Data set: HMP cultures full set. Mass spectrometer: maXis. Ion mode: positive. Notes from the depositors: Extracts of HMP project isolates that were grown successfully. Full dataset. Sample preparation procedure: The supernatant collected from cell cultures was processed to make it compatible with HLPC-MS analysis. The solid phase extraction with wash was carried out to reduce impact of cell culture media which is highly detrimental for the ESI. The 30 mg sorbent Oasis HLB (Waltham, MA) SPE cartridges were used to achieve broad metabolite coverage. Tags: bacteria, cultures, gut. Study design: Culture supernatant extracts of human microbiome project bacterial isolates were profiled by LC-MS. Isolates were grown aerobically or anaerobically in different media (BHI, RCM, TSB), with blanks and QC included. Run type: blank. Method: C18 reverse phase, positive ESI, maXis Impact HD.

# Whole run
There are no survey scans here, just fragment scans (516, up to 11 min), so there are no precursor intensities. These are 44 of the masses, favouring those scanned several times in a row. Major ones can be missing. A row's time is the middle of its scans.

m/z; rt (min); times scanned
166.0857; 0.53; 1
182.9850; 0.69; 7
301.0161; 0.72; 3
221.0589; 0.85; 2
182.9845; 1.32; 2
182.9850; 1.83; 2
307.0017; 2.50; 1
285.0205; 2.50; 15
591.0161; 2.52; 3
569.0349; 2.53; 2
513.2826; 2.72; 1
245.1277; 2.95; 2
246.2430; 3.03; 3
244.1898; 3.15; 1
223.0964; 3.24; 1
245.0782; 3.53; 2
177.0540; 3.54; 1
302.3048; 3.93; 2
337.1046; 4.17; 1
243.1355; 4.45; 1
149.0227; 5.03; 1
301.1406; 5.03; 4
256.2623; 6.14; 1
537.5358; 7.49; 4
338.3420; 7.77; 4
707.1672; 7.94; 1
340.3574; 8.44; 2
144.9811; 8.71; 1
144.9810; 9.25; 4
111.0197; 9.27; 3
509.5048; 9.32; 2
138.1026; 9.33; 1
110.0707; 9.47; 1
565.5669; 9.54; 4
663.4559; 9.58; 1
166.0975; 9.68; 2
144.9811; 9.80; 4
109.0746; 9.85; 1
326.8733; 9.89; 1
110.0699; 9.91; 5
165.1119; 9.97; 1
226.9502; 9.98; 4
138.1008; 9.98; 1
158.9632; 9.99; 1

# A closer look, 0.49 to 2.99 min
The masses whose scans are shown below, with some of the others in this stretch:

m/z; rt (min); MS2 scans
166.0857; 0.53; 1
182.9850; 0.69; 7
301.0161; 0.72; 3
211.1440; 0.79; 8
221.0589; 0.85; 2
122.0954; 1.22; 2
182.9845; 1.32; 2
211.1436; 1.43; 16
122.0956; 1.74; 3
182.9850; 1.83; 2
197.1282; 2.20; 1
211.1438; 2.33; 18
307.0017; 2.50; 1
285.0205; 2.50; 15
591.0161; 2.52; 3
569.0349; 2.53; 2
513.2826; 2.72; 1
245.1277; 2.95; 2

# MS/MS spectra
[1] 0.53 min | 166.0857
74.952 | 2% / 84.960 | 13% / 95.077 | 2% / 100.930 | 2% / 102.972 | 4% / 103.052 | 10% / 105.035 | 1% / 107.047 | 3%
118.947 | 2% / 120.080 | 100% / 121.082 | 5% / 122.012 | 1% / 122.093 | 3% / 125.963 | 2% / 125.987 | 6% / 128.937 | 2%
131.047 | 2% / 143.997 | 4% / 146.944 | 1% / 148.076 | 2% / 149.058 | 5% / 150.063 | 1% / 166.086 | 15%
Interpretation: Mass differences fit CH2O2 to 120.080. Phenylalanine, NC(Cc1ccccc1)C(=O)O; C9H11NO2, [M+H]+. No standard was run. Estimated probability 0.91. Likely class: Carboxylic acids and derivatives. A better scan would help confirm this.
Ranked candidates for C9H11NO2 [M+H]+:
- Phenylalanine, NC(Cc1ccccc1)C(=O)O: 0.91
- something else: 0.09

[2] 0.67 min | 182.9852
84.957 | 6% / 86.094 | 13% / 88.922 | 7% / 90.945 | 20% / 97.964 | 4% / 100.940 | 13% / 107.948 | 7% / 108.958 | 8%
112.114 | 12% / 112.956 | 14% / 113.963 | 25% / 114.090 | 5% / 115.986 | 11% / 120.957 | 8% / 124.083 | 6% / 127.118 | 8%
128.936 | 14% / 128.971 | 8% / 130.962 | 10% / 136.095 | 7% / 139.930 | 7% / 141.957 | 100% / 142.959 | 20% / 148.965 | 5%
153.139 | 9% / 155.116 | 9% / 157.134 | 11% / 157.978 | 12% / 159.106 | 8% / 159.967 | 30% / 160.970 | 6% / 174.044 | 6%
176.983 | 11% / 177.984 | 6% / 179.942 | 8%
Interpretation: Reads as inorganic or metal-containing ion. A better scan would help confirm this. Estimated probability 0.78.

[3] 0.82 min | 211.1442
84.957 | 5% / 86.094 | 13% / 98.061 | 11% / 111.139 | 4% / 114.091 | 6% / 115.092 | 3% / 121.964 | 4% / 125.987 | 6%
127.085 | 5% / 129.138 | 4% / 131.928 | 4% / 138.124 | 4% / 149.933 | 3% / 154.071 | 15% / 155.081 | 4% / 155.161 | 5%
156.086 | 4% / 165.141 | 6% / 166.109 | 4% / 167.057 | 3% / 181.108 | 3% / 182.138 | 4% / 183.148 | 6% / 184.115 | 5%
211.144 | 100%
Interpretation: Mass differences fit CO to 183.148, C4H8 to 155.081. Composition C11H19N2O2+; not identified further.

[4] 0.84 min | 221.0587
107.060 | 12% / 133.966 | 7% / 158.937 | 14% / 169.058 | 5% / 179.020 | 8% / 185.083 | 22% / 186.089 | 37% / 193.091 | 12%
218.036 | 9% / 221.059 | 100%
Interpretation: Mass differences fit HCl to 185.083. Ion formula probably C10H10ClN4+. Estimated probability 0.69.

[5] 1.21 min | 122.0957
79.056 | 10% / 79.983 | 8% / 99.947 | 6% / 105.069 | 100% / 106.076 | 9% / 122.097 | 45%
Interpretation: Mass differences fit NH3 to 105.069. Composition C8H12N+; not identified further. Estimated probability 0.97. Likely class: Benzene and substituted derivatives. A better scan would help confirm this.

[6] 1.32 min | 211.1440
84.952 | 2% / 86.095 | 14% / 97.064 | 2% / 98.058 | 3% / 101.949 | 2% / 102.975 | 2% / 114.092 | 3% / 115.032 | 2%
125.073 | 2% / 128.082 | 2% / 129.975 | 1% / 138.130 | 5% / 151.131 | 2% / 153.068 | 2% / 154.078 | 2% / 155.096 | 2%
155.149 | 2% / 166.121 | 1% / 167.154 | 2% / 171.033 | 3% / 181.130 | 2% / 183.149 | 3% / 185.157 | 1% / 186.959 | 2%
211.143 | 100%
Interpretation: Mass differences fit CO to 183.149, CO2 to 167.154. [M+H]+ of C11H18N2O2; a weak lead is Cyclo(proline-leucine), CC(C)CC1NC(=O)C2CCCN2C1=O or something close to it.

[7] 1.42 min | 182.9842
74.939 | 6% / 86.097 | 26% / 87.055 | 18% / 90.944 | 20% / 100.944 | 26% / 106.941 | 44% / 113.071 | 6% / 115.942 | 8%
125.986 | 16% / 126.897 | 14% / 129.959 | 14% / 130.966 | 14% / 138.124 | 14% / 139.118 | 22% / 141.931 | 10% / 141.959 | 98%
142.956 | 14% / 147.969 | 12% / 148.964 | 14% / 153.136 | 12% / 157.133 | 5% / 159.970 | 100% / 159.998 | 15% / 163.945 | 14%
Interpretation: Reads as inorganic or metal-containing ion. A better scan would help confirm this. Estimated probability 0.77.

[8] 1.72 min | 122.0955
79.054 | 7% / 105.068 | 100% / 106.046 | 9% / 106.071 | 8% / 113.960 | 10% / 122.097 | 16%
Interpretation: Mass differences fit NH3 to 105.068. Composition C8H12N+; not identified further. A better scan would help confirm this.

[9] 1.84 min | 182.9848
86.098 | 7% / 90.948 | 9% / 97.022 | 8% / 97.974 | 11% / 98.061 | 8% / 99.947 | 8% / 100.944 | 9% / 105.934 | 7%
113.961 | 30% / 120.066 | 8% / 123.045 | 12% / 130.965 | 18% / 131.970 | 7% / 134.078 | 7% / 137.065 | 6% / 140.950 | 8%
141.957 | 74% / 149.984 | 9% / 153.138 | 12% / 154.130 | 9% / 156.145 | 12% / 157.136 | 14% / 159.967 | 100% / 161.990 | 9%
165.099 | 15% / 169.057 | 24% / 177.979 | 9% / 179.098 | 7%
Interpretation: Reads as inorganic or metal-containing ion. A better scan would help confirm this. Estimated probability 0.78.

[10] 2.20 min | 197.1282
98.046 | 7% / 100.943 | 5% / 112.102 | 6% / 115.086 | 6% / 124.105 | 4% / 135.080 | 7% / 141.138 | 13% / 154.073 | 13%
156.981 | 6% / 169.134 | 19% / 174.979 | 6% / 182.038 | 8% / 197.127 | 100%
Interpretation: Ion formula probably C10H17N2O2+.

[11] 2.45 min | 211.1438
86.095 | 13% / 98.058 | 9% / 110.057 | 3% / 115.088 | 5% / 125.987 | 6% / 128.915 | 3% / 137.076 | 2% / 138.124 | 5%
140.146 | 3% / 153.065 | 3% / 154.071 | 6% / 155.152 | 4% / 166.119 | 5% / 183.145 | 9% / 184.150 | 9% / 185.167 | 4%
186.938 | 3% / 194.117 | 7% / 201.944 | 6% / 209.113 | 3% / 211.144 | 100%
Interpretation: Mass differences fit NH3 to 194.117. Composition C11H19N2O2+; not identified further.

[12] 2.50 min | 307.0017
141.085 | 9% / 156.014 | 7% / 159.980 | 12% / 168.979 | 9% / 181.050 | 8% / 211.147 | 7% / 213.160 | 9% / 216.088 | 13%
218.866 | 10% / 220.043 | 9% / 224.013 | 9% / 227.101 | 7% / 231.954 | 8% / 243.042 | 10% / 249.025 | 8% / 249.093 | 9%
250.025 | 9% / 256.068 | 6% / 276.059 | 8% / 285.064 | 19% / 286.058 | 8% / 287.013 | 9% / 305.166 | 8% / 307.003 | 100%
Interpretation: Composition C10H9ClN4NaO2S+; not identified further. Another ion of the same compound would help confirm this.

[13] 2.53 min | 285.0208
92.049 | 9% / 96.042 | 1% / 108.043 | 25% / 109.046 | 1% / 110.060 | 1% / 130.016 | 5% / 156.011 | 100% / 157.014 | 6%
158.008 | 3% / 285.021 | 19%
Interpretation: Putatively Sulfachloropyridazine (C10H9ClN4O2S, [M+H]+): Nc1ccc(S(=O)(=O)Nc2ccc(Cl)nn2)cc1 Could also be Sulfaclozine (Nc1ccc(S(=O)(=O)Nc2cncc(Cl)n2)cc1). Belongs to Benzene and substituted derivatives.

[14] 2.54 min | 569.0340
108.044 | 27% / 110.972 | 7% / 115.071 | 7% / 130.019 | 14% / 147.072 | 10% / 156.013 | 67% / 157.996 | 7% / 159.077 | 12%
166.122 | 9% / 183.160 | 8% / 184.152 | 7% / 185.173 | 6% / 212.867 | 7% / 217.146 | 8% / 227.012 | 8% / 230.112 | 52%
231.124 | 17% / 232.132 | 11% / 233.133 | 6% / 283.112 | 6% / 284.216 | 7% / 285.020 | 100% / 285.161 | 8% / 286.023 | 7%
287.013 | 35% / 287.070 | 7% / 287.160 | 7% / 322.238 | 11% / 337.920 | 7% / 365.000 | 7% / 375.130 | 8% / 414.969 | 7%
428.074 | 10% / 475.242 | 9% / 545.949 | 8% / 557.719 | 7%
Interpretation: Elutes with scan 13, and the two masses fit one molecule, C10H9ClN4O2S, as [M+H]+ there and [2M+H]+ here. So this ion is probably C20H19Cl2N8O4S2+.

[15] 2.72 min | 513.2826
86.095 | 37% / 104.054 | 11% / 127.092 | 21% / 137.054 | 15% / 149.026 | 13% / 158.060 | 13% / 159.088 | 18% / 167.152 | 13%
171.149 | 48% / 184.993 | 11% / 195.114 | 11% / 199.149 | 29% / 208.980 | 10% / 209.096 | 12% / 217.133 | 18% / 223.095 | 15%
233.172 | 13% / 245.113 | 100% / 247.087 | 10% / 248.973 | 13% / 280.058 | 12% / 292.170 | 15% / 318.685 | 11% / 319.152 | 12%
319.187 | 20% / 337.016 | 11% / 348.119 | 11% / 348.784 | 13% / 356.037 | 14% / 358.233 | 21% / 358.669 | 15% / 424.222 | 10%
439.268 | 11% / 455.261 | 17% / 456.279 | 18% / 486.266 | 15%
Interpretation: Small ions: 86.095 C5H12N+. Commonly read as 86.095 (leucine or isoleucine immonium), though other structures fit.

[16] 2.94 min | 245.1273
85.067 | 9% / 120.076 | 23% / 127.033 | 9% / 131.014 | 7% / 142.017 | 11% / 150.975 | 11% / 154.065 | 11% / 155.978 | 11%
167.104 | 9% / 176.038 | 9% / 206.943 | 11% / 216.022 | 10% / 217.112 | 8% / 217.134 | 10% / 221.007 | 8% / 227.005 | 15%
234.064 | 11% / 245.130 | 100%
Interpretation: Ion formula probably C14H17N2O2+. A better scan would help confirm this.

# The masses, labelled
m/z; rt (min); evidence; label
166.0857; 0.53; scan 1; likely Phenylalanine, C9H11NO2 [M+H]+
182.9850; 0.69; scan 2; probably an inorganic or metal-containing ion
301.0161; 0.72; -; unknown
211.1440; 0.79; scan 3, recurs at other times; probably C11H19N2O2+ (perhaps background, or a peak's tail)
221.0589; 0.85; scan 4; tentatively C10H10ClN4+
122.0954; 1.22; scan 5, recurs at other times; probably C8H12N+ (perhaps background, or a peak's tail)
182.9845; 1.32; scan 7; probably an inorganic or metal-containing ion
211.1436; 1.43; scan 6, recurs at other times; tentatively Cyclo(proline-leucine) or an isomer, C11H18N2O2 [M+H]+ (perhaps background, or a peak's tail)
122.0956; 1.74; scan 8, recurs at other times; probably C8H12N+ (perhaps background, or a peak's tail)
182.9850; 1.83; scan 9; probably an inorganic or metal-containing ion
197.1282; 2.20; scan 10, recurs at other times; tentatively C10H17N2O2+ (perhaps background, or a peak's tail)
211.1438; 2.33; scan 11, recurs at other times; probably C11H19N2O2+ (perhaps background, or a peak's tail)
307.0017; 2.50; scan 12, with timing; probably [M+Na]+ of the molecule that gives 285.0205 (putatively Sulfachloropyridazine or an isomer), often an added standard
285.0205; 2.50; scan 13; putatively Sulfachloropyridazine or an isomer, C10H9ClN4O2S [M+H]+, often an added standard
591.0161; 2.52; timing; probably [2M+Na]+ of the molecule that gives 285.0205 (putatively Sulfachloropyridazine or an isomer), often an added standard
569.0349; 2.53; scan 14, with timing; probably [2M+H]+ of the molecule that gives 285.0205 (putatively Sulfachloropyridazine or an isomer), often an added standard
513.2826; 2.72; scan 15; unknown
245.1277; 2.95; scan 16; tentatively C14H17N2O2+

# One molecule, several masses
- At 2.50 min, 4 masses probably come from one molecule, putatively Sulfachloropyridazine or an isomer (C10H9ClN4O2S), often an added standard: 285.0205 [M+H]+, 307.0017 [M+Na]+, 569.0349 [2M+H]+ and 591.0161 [2M+Na]+.